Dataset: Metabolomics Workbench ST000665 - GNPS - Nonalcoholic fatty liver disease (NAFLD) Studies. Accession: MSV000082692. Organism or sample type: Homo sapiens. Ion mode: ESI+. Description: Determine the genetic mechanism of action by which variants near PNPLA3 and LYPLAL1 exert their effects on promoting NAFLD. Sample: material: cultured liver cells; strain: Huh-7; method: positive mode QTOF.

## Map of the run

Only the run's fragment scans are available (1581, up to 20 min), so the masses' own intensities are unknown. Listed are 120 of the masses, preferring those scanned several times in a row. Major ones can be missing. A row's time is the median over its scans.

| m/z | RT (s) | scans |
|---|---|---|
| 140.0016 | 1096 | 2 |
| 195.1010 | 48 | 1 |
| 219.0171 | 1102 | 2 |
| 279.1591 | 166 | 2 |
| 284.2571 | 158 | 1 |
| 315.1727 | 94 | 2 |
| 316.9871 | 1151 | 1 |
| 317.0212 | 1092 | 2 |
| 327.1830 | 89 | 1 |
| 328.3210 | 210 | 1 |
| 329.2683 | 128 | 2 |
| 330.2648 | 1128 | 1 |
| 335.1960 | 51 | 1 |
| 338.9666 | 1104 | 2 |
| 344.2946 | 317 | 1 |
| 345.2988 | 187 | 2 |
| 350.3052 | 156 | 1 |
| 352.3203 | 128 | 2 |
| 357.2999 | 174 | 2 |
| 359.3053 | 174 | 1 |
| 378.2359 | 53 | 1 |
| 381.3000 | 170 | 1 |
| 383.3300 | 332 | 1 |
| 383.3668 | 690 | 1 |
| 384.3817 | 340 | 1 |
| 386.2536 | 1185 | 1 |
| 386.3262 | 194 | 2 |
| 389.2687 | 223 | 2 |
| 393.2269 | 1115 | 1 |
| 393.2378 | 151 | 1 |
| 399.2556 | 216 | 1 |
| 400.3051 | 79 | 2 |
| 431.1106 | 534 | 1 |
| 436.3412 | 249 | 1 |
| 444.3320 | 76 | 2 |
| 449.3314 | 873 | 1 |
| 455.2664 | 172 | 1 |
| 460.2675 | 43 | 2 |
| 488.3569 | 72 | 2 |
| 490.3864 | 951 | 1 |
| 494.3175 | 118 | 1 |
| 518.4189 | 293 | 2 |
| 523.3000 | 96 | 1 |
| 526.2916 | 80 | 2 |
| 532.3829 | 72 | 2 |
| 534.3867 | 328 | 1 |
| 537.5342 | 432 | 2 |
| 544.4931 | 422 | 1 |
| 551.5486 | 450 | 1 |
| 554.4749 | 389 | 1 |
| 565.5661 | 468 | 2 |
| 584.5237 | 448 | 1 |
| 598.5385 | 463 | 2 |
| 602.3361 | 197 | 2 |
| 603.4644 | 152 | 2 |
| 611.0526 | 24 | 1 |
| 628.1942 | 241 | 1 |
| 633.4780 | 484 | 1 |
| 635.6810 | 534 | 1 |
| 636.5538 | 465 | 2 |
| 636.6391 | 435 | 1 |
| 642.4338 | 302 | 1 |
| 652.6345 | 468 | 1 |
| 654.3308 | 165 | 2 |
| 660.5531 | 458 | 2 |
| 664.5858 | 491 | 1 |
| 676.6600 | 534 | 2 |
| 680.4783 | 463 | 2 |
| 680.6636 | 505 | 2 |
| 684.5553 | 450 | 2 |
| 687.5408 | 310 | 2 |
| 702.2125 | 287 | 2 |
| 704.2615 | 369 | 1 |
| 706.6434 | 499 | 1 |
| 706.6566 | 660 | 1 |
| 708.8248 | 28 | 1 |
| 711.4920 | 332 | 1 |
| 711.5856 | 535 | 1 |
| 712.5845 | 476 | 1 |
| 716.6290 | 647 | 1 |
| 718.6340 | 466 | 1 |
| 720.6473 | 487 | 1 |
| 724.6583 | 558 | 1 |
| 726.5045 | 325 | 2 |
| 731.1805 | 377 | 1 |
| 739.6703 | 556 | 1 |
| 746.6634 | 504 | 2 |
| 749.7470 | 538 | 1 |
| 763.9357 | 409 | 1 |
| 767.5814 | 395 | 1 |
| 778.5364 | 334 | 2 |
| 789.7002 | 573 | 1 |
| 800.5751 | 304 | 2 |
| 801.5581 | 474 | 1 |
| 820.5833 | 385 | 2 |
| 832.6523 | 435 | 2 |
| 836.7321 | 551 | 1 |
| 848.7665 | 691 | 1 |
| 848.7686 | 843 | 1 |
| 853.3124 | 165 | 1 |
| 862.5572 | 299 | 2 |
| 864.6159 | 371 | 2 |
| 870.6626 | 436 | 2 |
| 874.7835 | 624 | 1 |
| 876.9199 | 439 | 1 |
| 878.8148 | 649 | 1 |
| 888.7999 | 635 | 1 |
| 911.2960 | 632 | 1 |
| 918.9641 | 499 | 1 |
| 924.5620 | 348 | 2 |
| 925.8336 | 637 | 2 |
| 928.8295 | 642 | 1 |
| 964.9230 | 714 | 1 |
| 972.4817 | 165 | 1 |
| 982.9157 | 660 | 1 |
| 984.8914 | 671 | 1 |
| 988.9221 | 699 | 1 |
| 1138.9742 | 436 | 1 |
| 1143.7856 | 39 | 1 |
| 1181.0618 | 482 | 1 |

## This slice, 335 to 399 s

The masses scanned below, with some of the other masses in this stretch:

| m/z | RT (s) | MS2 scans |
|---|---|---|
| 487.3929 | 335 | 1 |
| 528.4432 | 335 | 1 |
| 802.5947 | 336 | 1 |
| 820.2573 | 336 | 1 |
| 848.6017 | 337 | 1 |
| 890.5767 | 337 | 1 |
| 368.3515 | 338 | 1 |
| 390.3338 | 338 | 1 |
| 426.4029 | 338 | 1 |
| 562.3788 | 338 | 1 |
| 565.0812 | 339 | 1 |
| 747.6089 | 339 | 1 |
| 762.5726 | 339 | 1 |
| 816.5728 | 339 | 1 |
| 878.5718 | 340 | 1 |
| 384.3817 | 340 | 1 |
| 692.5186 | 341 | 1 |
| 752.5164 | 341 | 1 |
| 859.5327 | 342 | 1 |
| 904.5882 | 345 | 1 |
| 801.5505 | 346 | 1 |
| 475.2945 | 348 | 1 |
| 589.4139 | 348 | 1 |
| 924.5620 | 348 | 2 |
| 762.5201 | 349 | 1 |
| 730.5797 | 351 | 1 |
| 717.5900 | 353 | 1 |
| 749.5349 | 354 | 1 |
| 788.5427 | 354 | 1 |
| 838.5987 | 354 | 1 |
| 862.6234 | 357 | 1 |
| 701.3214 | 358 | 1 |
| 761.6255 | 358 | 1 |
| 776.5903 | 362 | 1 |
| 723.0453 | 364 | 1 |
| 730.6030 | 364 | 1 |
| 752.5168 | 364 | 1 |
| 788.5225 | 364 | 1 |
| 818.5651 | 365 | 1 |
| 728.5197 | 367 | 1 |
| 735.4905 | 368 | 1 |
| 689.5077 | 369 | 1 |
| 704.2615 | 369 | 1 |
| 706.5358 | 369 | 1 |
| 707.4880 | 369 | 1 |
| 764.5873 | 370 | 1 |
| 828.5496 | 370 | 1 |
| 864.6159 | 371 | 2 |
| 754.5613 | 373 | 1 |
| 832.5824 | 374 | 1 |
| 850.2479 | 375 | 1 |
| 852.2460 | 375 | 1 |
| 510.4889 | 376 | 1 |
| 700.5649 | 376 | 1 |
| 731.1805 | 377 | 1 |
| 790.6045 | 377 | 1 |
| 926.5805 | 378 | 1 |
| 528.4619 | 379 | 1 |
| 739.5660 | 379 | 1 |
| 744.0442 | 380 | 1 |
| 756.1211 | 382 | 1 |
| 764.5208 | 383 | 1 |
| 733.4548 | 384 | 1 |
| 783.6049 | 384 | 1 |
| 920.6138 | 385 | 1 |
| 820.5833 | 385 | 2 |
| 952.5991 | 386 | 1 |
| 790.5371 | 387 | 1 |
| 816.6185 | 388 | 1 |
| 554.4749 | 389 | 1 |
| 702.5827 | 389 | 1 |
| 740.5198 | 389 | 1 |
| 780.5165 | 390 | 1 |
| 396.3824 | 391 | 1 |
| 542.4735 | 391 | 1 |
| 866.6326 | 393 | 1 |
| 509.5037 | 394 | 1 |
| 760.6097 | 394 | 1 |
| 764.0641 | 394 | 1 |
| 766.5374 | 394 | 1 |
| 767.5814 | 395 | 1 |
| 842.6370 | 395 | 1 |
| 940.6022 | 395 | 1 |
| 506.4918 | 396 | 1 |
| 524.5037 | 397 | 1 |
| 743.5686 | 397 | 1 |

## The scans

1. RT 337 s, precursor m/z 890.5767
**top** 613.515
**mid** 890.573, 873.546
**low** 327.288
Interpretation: Fragments are those of a phosphatidylinositol. Mass fits PI 37:4, C46H81O13P, as [M+NH4]+. Only the total of carbons and double bonds is known.
Assigned peaks: 327.288 = C20H39O3+; 873.546 = C46H82O13P+; 890.573 = precursor

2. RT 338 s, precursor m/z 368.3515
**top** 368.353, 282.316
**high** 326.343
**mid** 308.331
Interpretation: Composition C23H46NO2+; not identified further.
Assigned peaks: 282.316 = C19H40N+; 308.331 = C21H42N+; 326.343 = C21H44NO+; 368.353 = precursor

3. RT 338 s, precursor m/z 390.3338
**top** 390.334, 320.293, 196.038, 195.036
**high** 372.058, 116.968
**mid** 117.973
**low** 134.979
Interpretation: Composition C23H45NNaO2+; not identified further. This ion alone may not settle the call.

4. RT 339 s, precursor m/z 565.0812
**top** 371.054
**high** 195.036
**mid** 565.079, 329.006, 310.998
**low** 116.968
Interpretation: Formula candidates: C16H27N2O16P2+ 0.28. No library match.

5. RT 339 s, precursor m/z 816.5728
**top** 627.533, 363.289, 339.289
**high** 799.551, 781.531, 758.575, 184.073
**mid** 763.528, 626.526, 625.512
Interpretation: Composition C44H83NO10P+; not identified further. Class: Glycerophospholipids.
Assigned peaks: 184.073 = C5H15NO4P+; 339.289 = C21H39O3+; 363.289 = C23H39O3+; 626.526 = C37H73NO4P+; 627.533 = C41H71O4+; 763.528 = C44H76O8P+; 799.551 = C44H80O10P+

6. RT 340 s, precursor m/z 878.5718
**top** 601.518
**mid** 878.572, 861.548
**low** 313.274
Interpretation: Level 3: PI 36:3 | C45H81O13P | [M+NH4]+.
Assigned peaks: 313.274 = C19H37O3+; 601.518 = C39H69O4+; 861.548 = C45H82O13P+; 878.572 = precursor

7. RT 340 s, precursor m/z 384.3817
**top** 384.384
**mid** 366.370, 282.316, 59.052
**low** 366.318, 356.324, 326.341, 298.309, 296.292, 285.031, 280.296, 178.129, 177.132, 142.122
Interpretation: Formula: undetermined. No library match.

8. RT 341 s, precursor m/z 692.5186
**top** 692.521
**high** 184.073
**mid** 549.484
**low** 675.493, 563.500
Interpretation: Fragments are those of a phosphatidylcholine. Mass fits PC 29:0, C37H74NO8P, as [M+H]+. Sum composition; the individual chains are not resolved.
Assigned peaks: 184.073 = C5H15NO4P+; 563.500 = C36H67O4+; 675.493 = C37H72O8P+; 692.521 = precursor

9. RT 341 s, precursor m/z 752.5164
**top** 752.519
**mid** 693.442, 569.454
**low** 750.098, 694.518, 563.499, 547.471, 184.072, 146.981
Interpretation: Composition C40H76NNaO8P+; not identified further. Class: Glycerophospholipids.
Assigned peaks: 146.981 = C2H5NaO4P+; 752.519 = precursor

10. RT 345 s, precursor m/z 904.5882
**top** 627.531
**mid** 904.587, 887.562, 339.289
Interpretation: Ion C47H87NO13P+, likely [M+NH4]+ of C47H83O13P; structure open. Class: Glycerophospholipids.
Assigned peaks: 339.289 = C21H39O3+; 627.531 = C41H71O4+; 887.562 = C47H84O13P+; 904.587 = precursor

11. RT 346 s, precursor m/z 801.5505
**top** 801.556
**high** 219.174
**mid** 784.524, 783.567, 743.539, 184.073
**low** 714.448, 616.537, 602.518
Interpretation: [M+NH4]+ of C48H69N3O6; best candidate, uncertain: Irganox 3114, CC(C)(C)c1cc(Cn2c(=O)n(Cc3cc(C(C)(C)C)c(O)c(C(C)(C)C)c3)c(=O)n(Cc3cc(C(C)(C)C)c(O)c(C(C)(C)C)c3)c2=O)cc(C(C)(C)C)c1O. Class: Benzene and substituted derivatives. This scan alone may not settle the call.
Structure candidates for C48H69N3O6 [M+NH4]+, most likely first: Irganox 3114, CC(C)(C)c1cc(Cn2c(=O)n(Cc3cc(C(C)(C)C)c(O)c(C(C)(C)C)c3)c(=O)n(Cc3cc(C(C)(C)C)c(O)c(C(C)(C)C)c3)c2=O)cc(C(C)(C)C)c1O, p=60%; none of these, p=40%
Assigned peaks: 219.174 = C15H23O+; 714.448 = C43H60N3O6+; 743.539 = C47H71N2O5+; 784.524 = C48H70N3O6+; 801.556 = precursor

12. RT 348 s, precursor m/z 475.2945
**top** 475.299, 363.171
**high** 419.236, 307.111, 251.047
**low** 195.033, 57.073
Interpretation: [M+H]+ of C28H43O4P; best candidate, uncertain: bis(2,4-ditert-butylphenyl) hydrogen phosphate, CC(C)(C)c1ccc(OP(=O)(O)Oc2ccc(C(C)(C)C)cc2C(C)(C)C)c(C(C)(C)C)c1.
Structure candidates for C28H43O4P [M+H]+, most likely first: bis(2,4-ditert-butylphenyl) hydrogen phosphate, CC(C)(C)c1ccc(OP(=O)(O)Oc2ccc(C(C)(C)C)cc2C(C)(C)C)c(C(C)(C)C)c1, p=59%; none of these, p=41%
Assigned peaks: 251.047 = C12H12O4P+; 307.111 = C16H20O4P+; 363.171 = C20H28O4P+; 419.236 = C24H36O4P+; 475.299 = precursor

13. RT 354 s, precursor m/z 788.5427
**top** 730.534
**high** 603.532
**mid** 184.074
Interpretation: Composition C42H79NO10P+; not identified further.

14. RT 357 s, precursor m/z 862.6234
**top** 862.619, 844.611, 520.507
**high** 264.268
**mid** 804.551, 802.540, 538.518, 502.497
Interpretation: Best formula C46H87NO13 as [M+H]+; not identified further.
Assigned peaks: 264.268 = C18H34N+; 502.497 = C34H64NO+; 520.507 = C34H66NO2+; 538.518 = C34H68NO3+; 802.540 = C43H78O13+•; 804.551 = C42H78NO13+; 844.611 = C46H86NO12+; 862.619 = precursor

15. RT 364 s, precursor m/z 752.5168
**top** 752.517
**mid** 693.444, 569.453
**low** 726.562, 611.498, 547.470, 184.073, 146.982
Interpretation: Composition C40H76NNaO8P+; not identified further. Class: Glycerophospholipids.
Assigned peaks: 146.982 = C2H5NaO4P+; 611.498 = C38H68NaO4+; 693.444 = C37H67NaO8P+; 752.517 = precursor

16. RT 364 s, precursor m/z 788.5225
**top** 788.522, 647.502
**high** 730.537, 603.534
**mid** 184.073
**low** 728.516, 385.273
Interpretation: Best ion formula, uncertain: C45H75NO8P+. This scan alone may not settle the call.

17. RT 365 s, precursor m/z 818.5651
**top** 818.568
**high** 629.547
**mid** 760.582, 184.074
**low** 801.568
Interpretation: Best ion formula, uncertain: C47H81NO8P+.
Assigned peaks: 184.074 = C5H15NO4P+; 818.568 = precursor

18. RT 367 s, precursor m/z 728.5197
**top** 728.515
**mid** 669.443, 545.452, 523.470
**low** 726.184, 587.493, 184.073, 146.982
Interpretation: Ion C38H76NNaO8P+, likely [M+Na]+ of C38H76NO8P; structure open. Class: Glycerophospholipids.
Assigned peaks: 146.982 = C2H5NaO4P+; 669.443 = C35H67NaO8P+; 728.515 = precursor

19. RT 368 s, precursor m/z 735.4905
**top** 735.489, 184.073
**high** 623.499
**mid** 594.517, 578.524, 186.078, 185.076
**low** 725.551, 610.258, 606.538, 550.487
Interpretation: Probably PS 31:2, C37H68NO10P, as [M+NH4]+.
Assigned peaks: 184.073 = C5H15NO4P+; 735.489 = precursor

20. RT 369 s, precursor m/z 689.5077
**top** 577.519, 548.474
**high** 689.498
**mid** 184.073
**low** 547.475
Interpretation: [M+H]+ of C38H73O8P; probably CCCCCCCCC=CCCCCCCCC(=O)OC(COC(=O)CCCCCCCCCCCCCCC)COP(=O)(O)OC or a near isomer.
Structure candidates for C38H73O8P [M+H]+, most likely first: CCCCCCCCC=CCCCCCCCC(=O)OC(COC(=O)CCCCCCCCCCCCCCC)COP(=O)(O)OC, p=31%; CCCCCCCCC=CCCCCCCCCCC(=O)OC(COC(=O)CCCCCCCCCCCCC)COP(=O)(O)OC, p=6%; CCCCCCC=CCCCCCCCCCC(=O)OC(COC(=O)CCCCCCCCCCCCCCC)COP(=O)(O)OC, p=5%; CCCCCCCCCC=CCCCCCCCCCC(=O)OC(COC(=O)CCCCCCCCCCCC)COP(=O)(O)OC, p=4%; CCCCCCCCC=CCCCCCCCCCCCC(=O)OC(COC(=O)CCCCCCCCCCC)COP(=O)(O)OC, p=4%; none of these, p=50%
Assigned peaks: 547.475 = C35H63O4+; 577.519 = C37H69O4+

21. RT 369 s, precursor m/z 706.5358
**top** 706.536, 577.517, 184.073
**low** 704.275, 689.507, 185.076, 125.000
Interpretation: Elutes with scan 18, and together they fit one molecule, C38H76NO8P, as [M+Na]+ there and [M+H]+ here. Fragments are those of a phosphatidylcholine. Mass fits PC 30:0, C38H76NO8P, as [M+H]+. Only the total of carbons and double bonds is known.
Assigned peaks: 125.000 = C2H6O4P+; 184.073 = C5H15NO4P+; 577.517 = C37H69O4+; 706.536 = precursor

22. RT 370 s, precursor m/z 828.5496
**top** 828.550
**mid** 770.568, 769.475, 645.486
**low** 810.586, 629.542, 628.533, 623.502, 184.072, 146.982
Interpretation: Composition C46H80NNaO8P+; not identified further.
Assigned peaks: 146.982 = C2H5NaO4P+; 628.533 = C40H70NO4+; 769.475 = C43H71NaO8P+; 828.550 = precursor

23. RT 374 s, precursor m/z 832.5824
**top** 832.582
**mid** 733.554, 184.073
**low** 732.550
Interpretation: Ion C48H83NO8P+, likely [M+H]+ of C48H82NO8P; structure open. Class: Glycerophospholipids.
Assigned peaks: 184.073 = C5H15NO4P+; 733.554 = C44H78O6P+; 832.582 = precursor

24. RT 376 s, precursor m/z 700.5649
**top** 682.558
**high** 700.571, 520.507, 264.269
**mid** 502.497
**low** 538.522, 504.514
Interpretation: Best ion formula, uncertain: C40H78NO8+. This scan alone may not settle the call.
Assigned peaks: 264.269 = C18H34N+; 502.497 = C34H64NO+; 504.514 = C34H66NO+; 520.507 = C34H66NO2+; 538.522 = C34H68NO3+; 682.558 = C40H76NO7+; 700.571 = precursor

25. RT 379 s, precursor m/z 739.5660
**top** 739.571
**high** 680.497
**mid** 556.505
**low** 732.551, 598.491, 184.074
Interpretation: Ion C40H81N2NaO6P+, likely [M+Na]+ of C40H81N2O6P; structure open. Class: Sphingolipids.
Assigned peaks: 556.505 = C35H67NNaO2+; 680.497 = C37H72NNaO6P+; 739.571 = precursor

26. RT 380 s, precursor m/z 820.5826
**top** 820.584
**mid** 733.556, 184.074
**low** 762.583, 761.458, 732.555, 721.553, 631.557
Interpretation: Best ion formula, uncertain: C47H83NO8P+.
Assigned peaks: 184.074 = C5H15NO4P+; 721.553 = C43H78O6P+; 733.556 = C44H78O6P+; 762.583 = C45H81NO6P+; 820.584 = precursor

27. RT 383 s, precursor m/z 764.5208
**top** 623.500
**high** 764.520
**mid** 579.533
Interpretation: Composition C43H75NO8P+; not identified further.

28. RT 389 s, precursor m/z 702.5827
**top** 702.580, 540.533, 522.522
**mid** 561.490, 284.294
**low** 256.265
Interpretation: [M+H]+ of C40H79NO8. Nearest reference: HexCer 34:0;O2; the fit is partial. Class: hexosylceramide.
Assigned peaks: 256.265 = C16H34NO+; 284.294 = C18H38NO+; 522.522 = C34H68NO2+; 540.533 = C34H70NO3+; 702.580 = precursor

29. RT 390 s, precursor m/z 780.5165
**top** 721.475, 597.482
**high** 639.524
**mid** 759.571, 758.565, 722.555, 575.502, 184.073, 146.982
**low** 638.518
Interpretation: Best ion formula, uncertain: C43H75NO9P+.
Assigned peaks: 184.073 = C5H15NO4P+; 575.502 = C37H67O4+

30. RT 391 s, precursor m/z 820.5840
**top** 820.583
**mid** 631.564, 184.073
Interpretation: Best ion formula, uncertain: C47H83NO8P+.
Assigned peaks: 184.073 = C5H15NO4P+; 631.564 = C41H75O4+; 820.583 = precursor

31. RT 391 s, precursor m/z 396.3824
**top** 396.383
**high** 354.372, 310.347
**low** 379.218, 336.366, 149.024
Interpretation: Composition C25H50NO2+; not identified further.
Assigned peaks: 310.347 = C21H44N+; 354.372 = C23H48NO+; 396.383 = precursor

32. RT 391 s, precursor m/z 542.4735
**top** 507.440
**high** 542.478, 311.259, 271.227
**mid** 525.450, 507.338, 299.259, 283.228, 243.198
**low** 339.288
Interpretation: DG 29:1, C32H60O5, [M+NH4]+; diacylglycerol by its class-specific fragments. Only the total of carbons and double bonds is known.
Assigned peaks: 271.227 = C16H31O3+; 283.228 = C17H31O3+; 299.259 = C18H35O3+; 311.259 = C19H35O3+; 339.288 = C21H39O3+; 507.440 = C32H59O4+; 525.450 = C32H61O5+; 542.478 = precursor

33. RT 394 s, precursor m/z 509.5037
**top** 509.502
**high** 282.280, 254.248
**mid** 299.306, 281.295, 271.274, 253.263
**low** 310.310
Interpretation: Ion C32H65N2O2+, likely [M+H]+ of C32H64N2O2; structure open. Class: Fatty Acyls.
Structure candidates for C32H64N2O2 [M+H]+, most likely first: N-[2-(tetradecanoylamino)ethyl]hexadecanamide, CCCCCCCCCCCCCCCC(=O)NCCNC(=O)CCCCCCCCCCCCC, p=50%; none of these, p=50%
Assigned peaks: 253.263 = C16H33N2+; 254.248 = C16H32NO+; 271.274 = C16H35N2O+; 281.295 = C18H37N2+; 282.280 = C18H36NO+; 299.306 = C18H39N2O+; 310.310 = C20H40NO+; 509.502 = precursor

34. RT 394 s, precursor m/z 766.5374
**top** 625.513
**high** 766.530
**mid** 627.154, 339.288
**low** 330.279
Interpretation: Composition C43H77NO8P+; not identified further. Class: Glycerophospholipids.
Assigned peaks: 330.279 = C22H36NO+; 339.288 = C21H39O3+; 766.530 = precursor

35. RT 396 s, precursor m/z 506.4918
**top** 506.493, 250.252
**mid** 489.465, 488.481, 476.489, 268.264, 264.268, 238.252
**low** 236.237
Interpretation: Composition C33H64NO2+; not identified further. Class: Sphingolipids.
Assigned peaks: 236.237 = C16H30N+; 238.252 = C16H32N+; 250.252 = C17H32N+; 264.268 = C18H34N+; 268.264 = C17H34NO+; 488.481 = C33H62NO+; 489.465 = C33H61O2+; 506.493 = precursor

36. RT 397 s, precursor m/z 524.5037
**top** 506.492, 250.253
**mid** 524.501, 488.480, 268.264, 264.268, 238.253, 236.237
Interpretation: A weak lead: Cer 33:1;O2, C33H65NO3, [M+H]+.
Assigned peaks: 236.237 = C16H30N+; 238.253 = C16H32N+; 250.253 = C17H32N+; 264.268 = C18H34N+; 268.264 = C17H34NO+; 488.480 = C33H62NO+; 506.492 = C33H64NO2+; 524.501 = precursor

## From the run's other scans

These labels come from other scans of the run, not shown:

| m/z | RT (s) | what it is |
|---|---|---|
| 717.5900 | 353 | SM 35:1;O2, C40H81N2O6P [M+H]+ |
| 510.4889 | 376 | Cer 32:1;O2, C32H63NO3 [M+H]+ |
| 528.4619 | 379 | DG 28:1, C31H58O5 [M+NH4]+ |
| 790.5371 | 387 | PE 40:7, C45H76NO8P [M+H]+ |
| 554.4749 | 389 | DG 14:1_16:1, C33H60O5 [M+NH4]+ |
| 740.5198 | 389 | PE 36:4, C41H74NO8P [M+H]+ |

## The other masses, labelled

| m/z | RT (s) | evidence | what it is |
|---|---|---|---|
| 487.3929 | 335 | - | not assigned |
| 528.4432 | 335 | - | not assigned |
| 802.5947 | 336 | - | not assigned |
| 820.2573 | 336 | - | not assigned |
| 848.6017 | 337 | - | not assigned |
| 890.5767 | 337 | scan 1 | PI 37:4, C46H81O13P [M+NH4]+ |
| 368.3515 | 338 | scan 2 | C23H46NO2+ |
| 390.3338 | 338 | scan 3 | probably C23H45NNaO2+ |
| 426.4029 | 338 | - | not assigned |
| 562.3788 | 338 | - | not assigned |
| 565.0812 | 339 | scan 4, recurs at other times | not assigned (perhaps background, or a peak's tail) |
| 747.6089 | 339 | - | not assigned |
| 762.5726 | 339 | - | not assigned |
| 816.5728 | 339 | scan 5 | C44H83NO10P+ |
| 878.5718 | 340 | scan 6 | PI 36:3, C45H81O13P [M+NH4]+ |
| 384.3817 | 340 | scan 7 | not assigned |
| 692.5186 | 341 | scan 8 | PC 29:0, C37H74NO8P [M+H]+ |
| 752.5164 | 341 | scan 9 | C40H76NNaO8P+ |
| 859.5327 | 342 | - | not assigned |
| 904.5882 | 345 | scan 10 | probably C47H83O13P [M+NH4]+ |
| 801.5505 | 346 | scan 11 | tentatively Irganox 3114, C48H69N3O6 [M+NH4]+, usually a lab contaminant |
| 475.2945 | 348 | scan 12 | tentatively bis(2,4-ditert-butylphenyl) hydrogen phosphate, C28H43O4P [M+H]+, usually a lab contaminant |
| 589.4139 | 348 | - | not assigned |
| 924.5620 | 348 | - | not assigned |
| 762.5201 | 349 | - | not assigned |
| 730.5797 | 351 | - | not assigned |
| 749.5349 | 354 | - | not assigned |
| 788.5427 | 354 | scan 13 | probably C42H79NO10P+ |
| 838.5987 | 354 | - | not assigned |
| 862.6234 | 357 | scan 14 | probably C46H87NO13 [M+H]+ |
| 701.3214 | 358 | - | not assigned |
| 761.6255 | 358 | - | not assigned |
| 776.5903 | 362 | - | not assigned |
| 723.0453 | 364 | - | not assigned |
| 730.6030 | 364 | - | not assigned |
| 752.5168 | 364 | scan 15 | C40H76NNaO8P+ |
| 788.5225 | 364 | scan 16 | tentatively C45H75NO8P+ |
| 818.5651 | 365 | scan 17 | tentatively C47H81NO8P+ |
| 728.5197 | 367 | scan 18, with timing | probably [M+Na]+ of the molecule that gives 706.5358 (PC 30:0) |
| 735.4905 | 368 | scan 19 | likely PS 31:2, C37H68NO10P [M+NH4]+ |
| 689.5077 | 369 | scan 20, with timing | likely CCCCCCCCC=CCCCCCCCC(=O)OC(COC(=O)CCCCCCCCCCCCCCC)COP(=O)(O)OC or an isomer, C38H73O8P [M+H]+, though it may just be [M+H-NH3]+ of the molecule that gives 706.5358 (PC 30:0) |
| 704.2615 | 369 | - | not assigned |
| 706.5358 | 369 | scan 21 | PC 30:0, C38H76NO8P [M+H]+ |
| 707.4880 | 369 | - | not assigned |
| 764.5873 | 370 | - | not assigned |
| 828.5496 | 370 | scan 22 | C46H80NNaO8P+ |
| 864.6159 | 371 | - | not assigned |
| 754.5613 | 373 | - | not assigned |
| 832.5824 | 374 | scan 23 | probably C48H82NO8P [M+H]+ |
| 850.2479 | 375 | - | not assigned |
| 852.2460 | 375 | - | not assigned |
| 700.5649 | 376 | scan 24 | tentatively C40H78NO8+ |
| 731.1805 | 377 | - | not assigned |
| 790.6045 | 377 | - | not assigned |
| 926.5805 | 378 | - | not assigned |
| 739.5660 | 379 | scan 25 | probably C40H81N2O6P [M+Na]+ |
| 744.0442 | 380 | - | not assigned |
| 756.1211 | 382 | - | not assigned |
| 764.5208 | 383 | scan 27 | probably C43H75NO8P+ |
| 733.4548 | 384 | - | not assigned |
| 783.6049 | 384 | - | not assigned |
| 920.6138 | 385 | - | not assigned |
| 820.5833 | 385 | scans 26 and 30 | tentatively C47H83NO8P+ |
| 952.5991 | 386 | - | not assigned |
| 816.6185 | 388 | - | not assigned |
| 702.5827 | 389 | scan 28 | tentatively HexCer 34:0;O2 or an isomer, C40H79NO8 [M+H]+ |
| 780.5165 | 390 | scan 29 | tentatively C43H75NO9P+ |
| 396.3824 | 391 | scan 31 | C25H50NO2+ |
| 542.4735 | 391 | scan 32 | DG 29:1, C32H60O5 [M+NH4]+ |
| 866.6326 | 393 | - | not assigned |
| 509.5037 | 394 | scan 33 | probably C32H64N2O2 [M+H]+ |
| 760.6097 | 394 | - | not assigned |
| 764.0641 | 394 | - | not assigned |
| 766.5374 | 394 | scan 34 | C43H77NO8P+ |
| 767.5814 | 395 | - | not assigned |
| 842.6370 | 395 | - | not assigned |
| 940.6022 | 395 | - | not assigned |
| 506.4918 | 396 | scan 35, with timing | probably [M+H-H2O]+ of the molecule that gives 524.5037 (tentatively Cer 33:1;O2) |
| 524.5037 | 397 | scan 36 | tentatively Cer 33:1;O2, C33H65NO3 [M+H]+ |
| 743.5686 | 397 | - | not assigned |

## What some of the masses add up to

- At 369 s, 2 masses probably come from one molecule, PC 30:0 (C38H76NO8P): 706.5358 [M+H]+ and 728.5197 [M+Na]+.
- At 397 s, 2 masses probably come from one molecule, tentatively Cer 33:1;O2 (C33H65NO3): 524.5037 [M+H]+ and 506.4918 [M+H-H2O]+.